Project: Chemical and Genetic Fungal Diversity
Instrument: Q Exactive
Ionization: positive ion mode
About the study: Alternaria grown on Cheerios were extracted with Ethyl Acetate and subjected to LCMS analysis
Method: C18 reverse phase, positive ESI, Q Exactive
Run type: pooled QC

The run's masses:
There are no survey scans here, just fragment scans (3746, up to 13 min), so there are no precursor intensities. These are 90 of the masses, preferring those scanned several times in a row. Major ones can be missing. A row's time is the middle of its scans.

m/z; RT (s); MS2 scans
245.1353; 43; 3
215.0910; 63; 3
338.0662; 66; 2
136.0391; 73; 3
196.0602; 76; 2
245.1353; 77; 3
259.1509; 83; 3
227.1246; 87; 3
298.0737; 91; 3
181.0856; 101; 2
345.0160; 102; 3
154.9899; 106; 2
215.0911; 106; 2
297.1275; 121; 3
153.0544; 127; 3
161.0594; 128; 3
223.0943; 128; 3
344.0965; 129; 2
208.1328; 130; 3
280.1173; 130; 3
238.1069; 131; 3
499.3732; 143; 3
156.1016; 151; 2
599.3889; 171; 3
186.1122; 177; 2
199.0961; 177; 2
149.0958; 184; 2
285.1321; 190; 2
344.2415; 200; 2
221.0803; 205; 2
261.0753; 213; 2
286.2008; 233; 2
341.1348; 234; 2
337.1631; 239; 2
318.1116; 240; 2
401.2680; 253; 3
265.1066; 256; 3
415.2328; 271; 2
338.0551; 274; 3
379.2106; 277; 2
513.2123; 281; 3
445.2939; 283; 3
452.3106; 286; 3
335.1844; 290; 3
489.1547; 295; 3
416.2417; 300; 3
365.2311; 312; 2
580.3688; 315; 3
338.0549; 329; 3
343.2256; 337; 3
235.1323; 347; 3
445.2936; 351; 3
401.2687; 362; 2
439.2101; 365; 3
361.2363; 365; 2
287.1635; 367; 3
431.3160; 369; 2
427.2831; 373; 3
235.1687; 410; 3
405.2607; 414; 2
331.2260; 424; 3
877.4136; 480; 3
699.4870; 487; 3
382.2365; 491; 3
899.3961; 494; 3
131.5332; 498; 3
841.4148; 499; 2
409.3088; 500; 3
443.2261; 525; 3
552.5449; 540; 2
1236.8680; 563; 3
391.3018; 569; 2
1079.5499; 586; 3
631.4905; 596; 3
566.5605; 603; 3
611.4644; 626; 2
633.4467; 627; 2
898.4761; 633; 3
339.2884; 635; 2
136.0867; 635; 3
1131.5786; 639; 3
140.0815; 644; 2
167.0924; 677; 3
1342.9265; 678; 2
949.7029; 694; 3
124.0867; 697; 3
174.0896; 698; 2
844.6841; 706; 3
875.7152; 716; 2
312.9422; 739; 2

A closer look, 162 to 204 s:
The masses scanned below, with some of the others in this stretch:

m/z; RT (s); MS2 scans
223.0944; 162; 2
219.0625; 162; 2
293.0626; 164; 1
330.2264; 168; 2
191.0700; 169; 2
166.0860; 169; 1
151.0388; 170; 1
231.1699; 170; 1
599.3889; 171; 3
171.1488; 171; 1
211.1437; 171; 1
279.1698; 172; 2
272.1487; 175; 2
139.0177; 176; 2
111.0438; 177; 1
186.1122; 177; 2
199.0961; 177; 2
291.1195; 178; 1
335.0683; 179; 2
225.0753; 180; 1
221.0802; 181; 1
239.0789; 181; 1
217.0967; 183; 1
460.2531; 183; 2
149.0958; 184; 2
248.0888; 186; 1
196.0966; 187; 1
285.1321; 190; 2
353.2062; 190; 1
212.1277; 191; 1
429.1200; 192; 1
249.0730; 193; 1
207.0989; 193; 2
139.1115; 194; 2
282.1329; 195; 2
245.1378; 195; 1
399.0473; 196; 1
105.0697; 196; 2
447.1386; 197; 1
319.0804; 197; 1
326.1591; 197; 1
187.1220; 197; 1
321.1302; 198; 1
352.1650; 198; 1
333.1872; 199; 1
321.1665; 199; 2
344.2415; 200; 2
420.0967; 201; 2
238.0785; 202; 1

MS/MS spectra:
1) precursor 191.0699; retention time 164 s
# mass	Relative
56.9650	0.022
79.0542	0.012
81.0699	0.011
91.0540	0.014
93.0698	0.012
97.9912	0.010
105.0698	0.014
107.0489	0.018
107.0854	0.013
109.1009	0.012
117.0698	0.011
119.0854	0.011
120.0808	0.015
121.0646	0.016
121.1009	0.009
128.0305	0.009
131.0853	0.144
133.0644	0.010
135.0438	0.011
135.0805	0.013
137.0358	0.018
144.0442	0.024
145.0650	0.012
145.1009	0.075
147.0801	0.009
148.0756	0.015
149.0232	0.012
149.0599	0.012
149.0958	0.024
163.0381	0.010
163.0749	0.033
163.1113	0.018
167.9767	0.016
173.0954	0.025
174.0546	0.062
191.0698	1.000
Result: Precursor loses CO to 163.0749. By mass alone: 135.0805 C9H11O+, 131.0853 C10H11+, 121.0646 C8H9O+, 119.0854 C9H11+, 117.0698 C9H9+, 107.0489 C7H7O+, 105.0698 C8H9+, 93.0698 C7H9+, 91.0540 C7H7+, 81.0699 C6H9+, 79.0542 C6H7+. No confident formula. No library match.

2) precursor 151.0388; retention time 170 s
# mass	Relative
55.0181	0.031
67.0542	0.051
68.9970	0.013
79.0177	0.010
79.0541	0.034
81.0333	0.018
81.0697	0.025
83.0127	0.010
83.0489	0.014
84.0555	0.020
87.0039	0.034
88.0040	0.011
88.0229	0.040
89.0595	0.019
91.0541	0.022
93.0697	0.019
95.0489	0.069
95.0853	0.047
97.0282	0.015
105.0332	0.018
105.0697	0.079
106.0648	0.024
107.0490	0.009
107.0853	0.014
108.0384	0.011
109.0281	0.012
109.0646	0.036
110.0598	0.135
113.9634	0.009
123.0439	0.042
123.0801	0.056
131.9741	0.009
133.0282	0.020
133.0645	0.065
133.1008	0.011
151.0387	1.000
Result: Composition C8H7O3+; not identified further. Another ion of the same compound would help confirm this.

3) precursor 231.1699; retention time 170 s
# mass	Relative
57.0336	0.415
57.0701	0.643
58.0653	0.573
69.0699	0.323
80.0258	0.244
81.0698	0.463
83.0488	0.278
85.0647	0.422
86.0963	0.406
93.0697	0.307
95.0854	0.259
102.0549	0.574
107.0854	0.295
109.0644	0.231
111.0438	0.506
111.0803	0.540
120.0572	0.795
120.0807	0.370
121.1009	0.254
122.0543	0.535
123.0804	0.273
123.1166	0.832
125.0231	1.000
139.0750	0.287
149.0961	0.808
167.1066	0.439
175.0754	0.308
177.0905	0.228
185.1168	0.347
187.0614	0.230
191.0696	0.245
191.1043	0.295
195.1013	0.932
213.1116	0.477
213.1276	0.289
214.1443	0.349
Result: C11H23N2O3+; most likely C11H19NO3 as [M+NH4]+. No structure assigned. A better scan would help confirm this. Confidence 0.83.
Fragment ions: 185.1168 C10H17O3+ (loss of CH6N2); 167.1066 C10H15O2+; 149.0961 C10H13O+; 139.0750 C8H11O2+; 125.0231 C6H5O3+; 123.1166 C9H15+; 123.0804 C8H11O+; 121.1009 C9H13+; 120.0807 C8H10N+; 120.0572 C8H8O+•; 111.0803 C7H11O+; 111.0438 C6H7O2+; 109.0644 C7H9O+; 107.0854 C8H11+; 102.0549 C4H8NO2+; 95.0854 C7H11+; 93.0697 C7H9+; 86.0963 C5H12N+; 85.0647 C5H9O+; 83.0488 C5H7O+; 81.0698 C6H9+; 80.0258 C5H4O+•; 69.0699 C5H9+; 58.0653 C3H8N+; 57.0701 C4H9+; 57.0336 C3H5O+

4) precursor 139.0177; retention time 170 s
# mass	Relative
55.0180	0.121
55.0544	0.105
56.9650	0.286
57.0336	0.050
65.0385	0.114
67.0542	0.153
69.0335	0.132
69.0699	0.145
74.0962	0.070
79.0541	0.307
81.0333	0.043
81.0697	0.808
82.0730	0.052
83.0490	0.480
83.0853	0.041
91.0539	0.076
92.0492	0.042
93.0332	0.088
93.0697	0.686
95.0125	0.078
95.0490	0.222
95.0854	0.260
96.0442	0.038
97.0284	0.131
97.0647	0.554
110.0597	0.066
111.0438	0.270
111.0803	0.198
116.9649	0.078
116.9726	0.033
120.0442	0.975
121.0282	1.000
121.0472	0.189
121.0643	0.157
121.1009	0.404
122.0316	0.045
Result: By mass alone: 65.0385 C5H5+, 57.0336 C3H5O+, 55.0544 C4H7+. No confident formula. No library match.

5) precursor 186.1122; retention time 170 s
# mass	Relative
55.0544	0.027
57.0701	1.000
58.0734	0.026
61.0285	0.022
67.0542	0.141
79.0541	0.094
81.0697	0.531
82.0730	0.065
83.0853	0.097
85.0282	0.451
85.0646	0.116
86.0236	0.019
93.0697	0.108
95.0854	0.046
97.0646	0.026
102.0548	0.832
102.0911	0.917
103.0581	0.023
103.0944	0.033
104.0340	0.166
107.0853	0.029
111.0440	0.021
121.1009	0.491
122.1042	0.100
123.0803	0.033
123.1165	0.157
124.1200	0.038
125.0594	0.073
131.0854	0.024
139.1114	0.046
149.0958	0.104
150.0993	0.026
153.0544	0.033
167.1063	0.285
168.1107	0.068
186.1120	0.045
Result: C9H16NO3+; most likely C9H15NO3 as [M+H]+. No structure assigned. Confidence 0.82.
Fragment ions: 186.1120 C9H16NO3+ (precursor); 125.0594 C7H9O2+ (loss of C2H7NO); 104.0340 C3H6NO3+ (loss of C6H10); 102.0911 C5H12NO+ (loss of C4H4O2); 102.0548 C4H8NO2+ (loss of C5H8O); 95.0854 C7H11+ (loss of C2H5NO3); 93.0697 C7H9+ (loss of C2H7NO3); 85.0646 C5H9O+; 85.0282 C4H5O2+; 83.0853 C6H11+; 81.0697 C6H9+; 79.0541 C6H7+; 67.0542 C5H7+; 57.0701 C4H9+
Structure candidates for C9H15NO3 [M+H]+, most likely first: CC(=O)CC(=O)NC(=O)CC(C)C (in silico), p=0.07; 2-methyl-N-(3-oxobutanoyl)butanamide, CCC(C)C(=O)NC(=O)CC(C)=O, p=0.06; N-(3-oxobutanoyl)pentanamide, CCCCC(=O)NC(=O)CC(C)=O, p=0.04; other, p=0.83

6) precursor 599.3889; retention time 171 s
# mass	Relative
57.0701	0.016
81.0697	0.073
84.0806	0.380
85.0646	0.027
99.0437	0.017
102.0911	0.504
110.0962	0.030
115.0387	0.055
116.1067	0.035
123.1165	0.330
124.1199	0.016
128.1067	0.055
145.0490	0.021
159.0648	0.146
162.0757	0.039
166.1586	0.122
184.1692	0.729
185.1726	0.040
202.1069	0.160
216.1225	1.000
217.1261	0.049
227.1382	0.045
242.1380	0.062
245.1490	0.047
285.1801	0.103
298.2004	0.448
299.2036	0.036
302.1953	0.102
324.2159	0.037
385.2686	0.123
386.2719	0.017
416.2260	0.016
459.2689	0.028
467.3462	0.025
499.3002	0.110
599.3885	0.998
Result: Ion formula probably C31H55N2O9+. Confidence 0.67.
Fragment ions: 599.3885 C31H55N2O9+ (precursor); 499.3002 C25H43N2O8+; 385.2686 C20H37N2O5+; 302.1953 C15H28NO5+; 298.2004 C16H28NO4+; 285.1801 C14H25N2O4+; 245.1490 C11H21N2O4+; 242.1380 C12H20NO4+; 227.1382 C11H19N2O3+; 216.1225 C10H18NO4+; 202.1069 C9H16NO4+; 184.1692 C11H22NO+; 166.1586 C11H20N+; 159.0648 C7H11O4+; 128.1067 C7H14NO+; 123.1165 C9H15+; 115.0387 C5H7O3+; 102.0911 C5H12NO+; 84.0806 C5H10N+; 81.0697 C6H9+

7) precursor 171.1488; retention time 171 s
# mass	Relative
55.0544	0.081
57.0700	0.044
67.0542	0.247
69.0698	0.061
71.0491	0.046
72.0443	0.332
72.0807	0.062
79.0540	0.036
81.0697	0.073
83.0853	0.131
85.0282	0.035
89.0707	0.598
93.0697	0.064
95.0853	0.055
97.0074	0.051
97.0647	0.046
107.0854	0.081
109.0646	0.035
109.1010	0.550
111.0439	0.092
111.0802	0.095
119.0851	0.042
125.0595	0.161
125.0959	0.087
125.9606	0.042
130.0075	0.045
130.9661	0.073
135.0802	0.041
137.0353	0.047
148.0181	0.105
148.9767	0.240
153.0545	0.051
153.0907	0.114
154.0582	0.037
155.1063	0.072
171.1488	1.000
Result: C9H19N2O+; most likely C9H18N2O as [M+H]+. No structure assigned. Confidence 0.83.
Fragment ions: 171.1488 C9H19N2O+ (precursor); 125.0959 C8H13O+ (loss of CH6N2); 111.0802 C7H11O+ (loss of C2H8N2); 109.1010 C8H13+ (loss of CH6N2O); 107.0854 C8H11+; 97.0647 C6H9O+ (loss of C3H10N2); 95.0853 C7H11+ (loss of C2H8N2O); 93.0697 C7H9+; 89.0707 C3H9N2O+ (loss of C6H10); 83.0853 C6H11+ (loss of C3H8N2O); 81.0697 C6H9+ (loss of C3H10N2O); 79.0540 C6H7+; 72.0807 C4H10N+ (loss of C5H9NO); 72.0443 C3H6NO+ (loss of C6H13N); 71.0491 C4H7O+; 69.0698 C5H9+; 67.0542 C5H7+; 57.0700 C4H9+; 55.0544 C4H7+

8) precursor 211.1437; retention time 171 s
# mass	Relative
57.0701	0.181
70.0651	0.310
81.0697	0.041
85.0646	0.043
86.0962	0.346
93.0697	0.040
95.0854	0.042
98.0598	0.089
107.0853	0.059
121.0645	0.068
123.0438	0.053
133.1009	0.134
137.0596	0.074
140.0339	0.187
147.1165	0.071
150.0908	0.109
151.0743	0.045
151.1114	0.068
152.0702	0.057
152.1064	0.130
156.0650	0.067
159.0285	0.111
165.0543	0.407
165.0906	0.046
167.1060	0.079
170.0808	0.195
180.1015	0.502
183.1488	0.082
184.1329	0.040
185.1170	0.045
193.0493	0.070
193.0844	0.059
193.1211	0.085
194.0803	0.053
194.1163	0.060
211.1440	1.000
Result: C11H19N2O2+; most likely C11H18N2O2 as [M+H]+. No structure assigned. Confidence 0.90.
Fragment ions: 211.1440 C11H19N2O2+ (precursor); 194.1163 C11H16NO2+ (loss of NH3); 184.1329 C10H18NO2+ (loss of HCN); 183.1488 C10H19N2O+ (loss of CO); 180.1015 C10H14NO2+ (loss of CH5N); 167.1060 C10H15O2+ (loss of CH4N2); 165.0906 C10H13O2+ (loss of CH6N2); 152.1064 C9H14NO+ (loss of C2H5NO); 152.0702 C8H10NO2+ (loss of C3H9N); 151.1114 C10H15O+ (loss of CH4N2O); 151.0743 C9H11O2+ (loss of C2H8N2); 150.0908 C9H12NO+ (loss of C2H7NO); 137.0596 C8H9O2+ (loss of C3H10N2); 133.1009 C10H13+ (loss of CH6N2O2); 123.0438 C7H7O2+ (loss of C4H12N2); 121.0645 C8H9O+ (loss of C3H10N2O); 107.0853 C8H11+; 98.0598 C5H8NO+; 95.0854 C7H11+; 93.0697 C7H9+; 86.0962 C5H12N+; 85.0646 C5H9O+; 81.0697 C6H9+; 70.0651 C4H8N+; 57.0701 C4H9+
Structure candidates for C11H18N2O2 [M+H]+, most likely first: Cyclo(proline-leucine), CC(C)CC1NC(=O)C2CCCN2C1=O, p=0.27; CC(C)CC1C(=O)NC2CCCN2C1=O, p=0.04; other, p=0.69

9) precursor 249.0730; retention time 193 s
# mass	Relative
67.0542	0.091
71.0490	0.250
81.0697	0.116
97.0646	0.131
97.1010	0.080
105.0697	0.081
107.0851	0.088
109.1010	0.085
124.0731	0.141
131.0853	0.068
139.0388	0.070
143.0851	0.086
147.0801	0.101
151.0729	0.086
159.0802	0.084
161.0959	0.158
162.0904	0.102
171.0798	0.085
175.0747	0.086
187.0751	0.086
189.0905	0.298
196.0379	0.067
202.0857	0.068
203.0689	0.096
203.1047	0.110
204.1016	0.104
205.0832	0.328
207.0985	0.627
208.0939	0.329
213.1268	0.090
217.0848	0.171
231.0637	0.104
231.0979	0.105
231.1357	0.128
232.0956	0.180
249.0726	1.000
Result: Composition C11H14NaO5+; not identified further. A better scan would help confirm this.

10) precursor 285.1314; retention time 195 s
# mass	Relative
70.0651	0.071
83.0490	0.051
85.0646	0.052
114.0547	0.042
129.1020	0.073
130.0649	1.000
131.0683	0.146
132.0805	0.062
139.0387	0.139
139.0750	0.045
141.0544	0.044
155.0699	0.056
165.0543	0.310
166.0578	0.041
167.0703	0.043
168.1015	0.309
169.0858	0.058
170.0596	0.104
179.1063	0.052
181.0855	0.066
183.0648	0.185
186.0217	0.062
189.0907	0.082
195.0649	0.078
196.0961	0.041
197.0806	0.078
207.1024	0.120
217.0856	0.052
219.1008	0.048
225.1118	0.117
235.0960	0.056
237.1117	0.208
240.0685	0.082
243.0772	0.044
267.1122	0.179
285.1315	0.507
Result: Composition C14H21O6+; not identified further. A better scan would help confirm this.

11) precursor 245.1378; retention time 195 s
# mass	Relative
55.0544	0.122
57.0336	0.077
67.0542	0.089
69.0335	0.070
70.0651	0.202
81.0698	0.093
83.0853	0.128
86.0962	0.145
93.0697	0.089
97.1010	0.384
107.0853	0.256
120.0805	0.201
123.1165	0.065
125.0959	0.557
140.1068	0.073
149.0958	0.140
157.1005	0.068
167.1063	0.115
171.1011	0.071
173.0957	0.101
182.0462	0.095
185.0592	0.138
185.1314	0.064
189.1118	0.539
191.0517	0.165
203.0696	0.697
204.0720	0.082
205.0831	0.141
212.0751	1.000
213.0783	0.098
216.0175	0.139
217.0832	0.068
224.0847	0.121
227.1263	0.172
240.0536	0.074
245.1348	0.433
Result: Precursor loses H2O to 227.1263, C6H10O5 to 83.0853. By mass alone: 171.1011 C9H15O3+, 140.1068 C8H14NO+, 125.0959 C8H13O+, 123.1165 C9H15+, 120.0805 C8H10N+, 107.0853 C8H11+, 97.1010 C7H13+, 93.0697 C7H9+, 86.0962 C5H12N+, 83.0853 C6H11+, 81.0698 C6H9+, 70.0651 C4H8N+, 69.0335 C4H5O+, 67.0542 C5H7+, 57.0336 C3H5O+, 55.0544 C4H7+. No confident formula. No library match.

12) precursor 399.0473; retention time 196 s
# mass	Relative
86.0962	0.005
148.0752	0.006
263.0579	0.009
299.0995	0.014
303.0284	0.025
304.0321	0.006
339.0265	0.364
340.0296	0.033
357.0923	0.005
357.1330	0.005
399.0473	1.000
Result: C15H18Cl2N2NaO5+; most likely C15H18Cl2N2O5 as [M+Na]+. No structure assigned. Another ion of the same compound would help confirm this. Confidence 0.71.
Fragment ions: 399.0473 C15H18Cl2N2NaO5+ (precursor); 339.0265 C13H14Cl2N2NaO3+ (loss of C2H4O2); 303.0284 C12H13Cl2N2O3+ (loss of C3H5NaO2)

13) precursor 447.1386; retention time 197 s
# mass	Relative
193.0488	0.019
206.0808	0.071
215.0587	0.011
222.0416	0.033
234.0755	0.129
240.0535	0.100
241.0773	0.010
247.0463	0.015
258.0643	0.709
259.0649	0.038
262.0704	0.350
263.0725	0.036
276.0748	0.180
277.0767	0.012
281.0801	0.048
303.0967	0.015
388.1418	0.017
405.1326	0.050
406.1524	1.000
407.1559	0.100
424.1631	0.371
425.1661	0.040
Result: Composition C21H23N2O9+; not identified further.

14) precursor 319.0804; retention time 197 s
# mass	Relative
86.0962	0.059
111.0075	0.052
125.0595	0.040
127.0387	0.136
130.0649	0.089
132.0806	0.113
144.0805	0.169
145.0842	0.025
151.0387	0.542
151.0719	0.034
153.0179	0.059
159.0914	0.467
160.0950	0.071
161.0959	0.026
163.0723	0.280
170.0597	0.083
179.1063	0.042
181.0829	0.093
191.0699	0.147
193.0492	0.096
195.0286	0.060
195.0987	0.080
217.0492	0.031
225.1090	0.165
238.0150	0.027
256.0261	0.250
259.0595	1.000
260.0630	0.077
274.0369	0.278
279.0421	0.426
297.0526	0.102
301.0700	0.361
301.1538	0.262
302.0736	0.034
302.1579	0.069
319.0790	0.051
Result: [M+H]+ of C16H14O7, probably SEK-4b, Cc1cc(O)cc2c1C(=O)CC(O)(Cc1cc(O)cc(=O)o1)O2. Some main peaks are unassigned, so the spectrum may be mixed.

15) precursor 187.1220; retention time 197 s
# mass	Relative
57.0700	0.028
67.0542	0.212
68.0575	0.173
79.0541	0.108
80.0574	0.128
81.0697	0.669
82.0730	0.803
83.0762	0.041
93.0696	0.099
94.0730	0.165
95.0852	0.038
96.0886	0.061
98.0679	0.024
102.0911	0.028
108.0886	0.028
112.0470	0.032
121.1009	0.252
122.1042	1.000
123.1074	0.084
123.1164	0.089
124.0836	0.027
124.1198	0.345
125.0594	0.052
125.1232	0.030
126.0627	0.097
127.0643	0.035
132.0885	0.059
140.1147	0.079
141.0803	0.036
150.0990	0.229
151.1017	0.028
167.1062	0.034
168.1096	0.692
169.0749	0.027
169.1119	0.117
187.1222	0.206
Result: By mass alone: 123.1164 C9H15+, 121.1009 C9H13+, 93.0696 C7H9+, 81.0697 C6H9+, 79.0541 C6H7+, 67.0542 C5H7+. No confident formula. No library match.

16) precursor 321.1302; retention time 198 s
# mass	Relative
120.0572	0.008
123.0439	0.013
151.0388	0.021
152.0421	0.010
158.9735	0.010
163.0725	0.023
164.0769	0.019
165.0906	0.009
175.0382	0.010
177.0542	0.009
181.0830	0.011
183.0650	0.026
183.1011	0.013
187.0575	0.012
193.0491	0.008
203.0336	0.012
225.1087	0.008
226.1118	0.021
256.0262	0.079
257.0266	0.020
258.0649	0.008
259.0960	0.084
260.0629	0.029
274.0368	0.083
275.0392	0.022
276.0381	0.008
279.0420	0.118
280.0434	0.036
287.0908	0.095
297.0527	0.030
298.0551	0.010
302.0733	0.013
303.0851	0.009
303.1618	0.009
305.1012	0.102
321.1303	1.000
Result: By mass alone: 123.0439 C7H7O2+. No confident formula. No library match.

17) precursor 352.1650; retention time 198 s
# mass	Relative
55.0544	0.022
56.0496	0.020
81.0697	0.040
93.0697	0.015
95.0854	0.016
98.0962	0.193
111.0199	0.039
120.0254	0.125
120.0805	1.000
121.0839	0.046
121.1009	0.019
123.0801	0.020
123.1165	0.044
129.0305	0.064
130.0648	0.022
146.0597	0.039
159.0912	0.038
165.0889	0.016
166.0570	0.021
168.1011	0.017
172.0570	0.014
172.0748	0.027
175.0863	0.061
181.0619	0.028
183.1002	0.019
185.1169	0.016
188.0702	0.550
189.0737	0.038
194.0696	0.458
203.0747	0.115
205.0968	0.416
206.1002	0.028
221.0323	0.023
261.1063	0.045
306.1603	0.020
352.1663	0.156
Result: Likely H-phe-trp-oh, NC(Cc1ccccc1)C(=O)NC(Cc1c[nH]c2ccccc12)C(=O)O or a close isomer (C20H21N3O3, [M+H]+). Confidence 0.83. Likely class: Carboxylic acids and derivatives.
Fragment ions: 352.1663 C20H22N3O3+ (precursor); 205.0968 C11H13N2O2+; 188.0702 C11H10NO2+; 175.0863 C10H11N2O+; 123.1165 C9H15+; 120.0805 C8H10N+; 98.0962 C6H12N+

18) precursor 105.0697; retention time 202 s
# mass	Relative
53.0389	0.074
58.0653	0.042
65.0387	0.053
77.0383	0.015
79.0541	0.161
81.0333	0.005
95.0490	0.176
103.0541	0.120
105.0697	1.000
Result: Composition C8H9+; not identified further.

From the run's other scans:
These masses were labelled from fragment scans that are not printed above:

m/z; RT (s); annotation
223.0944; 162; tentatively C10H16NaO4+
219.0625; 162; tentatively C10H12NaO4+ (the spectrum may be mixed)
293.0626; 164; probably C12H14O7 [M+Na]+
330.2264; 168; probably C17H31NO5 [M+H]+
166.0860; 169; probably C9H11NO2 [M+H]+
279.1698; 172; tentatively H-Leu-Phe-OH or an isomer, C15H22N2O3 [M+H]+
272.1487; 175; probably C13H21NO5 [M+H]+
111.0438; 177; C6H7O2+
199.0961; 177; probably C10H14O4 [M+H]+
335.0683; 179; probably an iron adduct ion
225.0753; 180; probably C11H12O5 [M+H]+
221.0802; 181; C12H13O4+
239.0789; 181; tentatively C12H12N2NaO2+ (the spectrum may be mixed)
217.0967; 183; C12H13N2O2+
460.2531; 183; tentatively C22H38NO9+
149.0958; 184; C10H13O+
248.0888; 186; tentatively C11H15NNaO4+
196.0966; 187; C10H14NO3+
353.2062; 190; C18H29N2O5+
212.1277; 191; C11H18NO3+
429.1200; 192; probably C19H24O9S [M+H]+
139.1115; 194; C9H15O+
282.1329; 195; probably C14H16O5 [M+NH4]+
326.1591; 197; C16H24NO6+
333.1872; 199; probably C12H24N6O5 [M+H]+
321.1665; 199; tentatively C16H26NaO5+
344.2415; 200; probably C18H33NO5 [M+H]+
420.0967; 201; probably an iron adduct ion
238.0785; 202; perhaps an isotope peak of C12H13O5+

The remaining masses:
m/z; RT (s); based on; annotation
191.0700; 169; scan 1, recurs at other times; unknown (perhaps background, or a peak's tail)
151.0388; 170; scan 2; probably C8H7O3+
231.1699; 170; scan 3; probably C11H19NO3 [M+NH4]+
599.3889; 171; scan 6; tentatively C31H55N2O9+
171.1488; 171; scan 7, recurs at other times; probably C9H18N2O [M+H]+ (perhaps background, or a peak's tail)
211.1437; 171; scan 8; probably C11H18N2O2 [M+H]+
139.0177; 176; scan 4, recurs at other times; unknown (perhaps background, or a peak's tail)
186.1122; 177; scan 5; probably C9H15NO3 [M+H]+
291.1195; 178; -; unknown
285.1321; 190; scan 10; probably C14H21O6+
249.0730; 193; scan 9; probably C11H14NaO5+
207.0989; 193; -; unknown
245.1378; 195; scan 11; unknown
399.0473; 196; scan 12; probably C15H18Cl2N2O5 [M+Na]+
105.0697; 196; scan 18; probably C8H9+
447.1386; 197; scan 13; probably C21H23N2O9+
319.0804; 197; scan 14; likely SEK-4b, C16H14O7 [M+H]+ (the spectrum may be mixed)
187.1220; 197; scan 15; unknown
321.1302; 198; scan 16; unknown
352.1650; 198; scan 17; likely H-phe-trp-oh or an isomer, C20H21N3O3 [M+H]+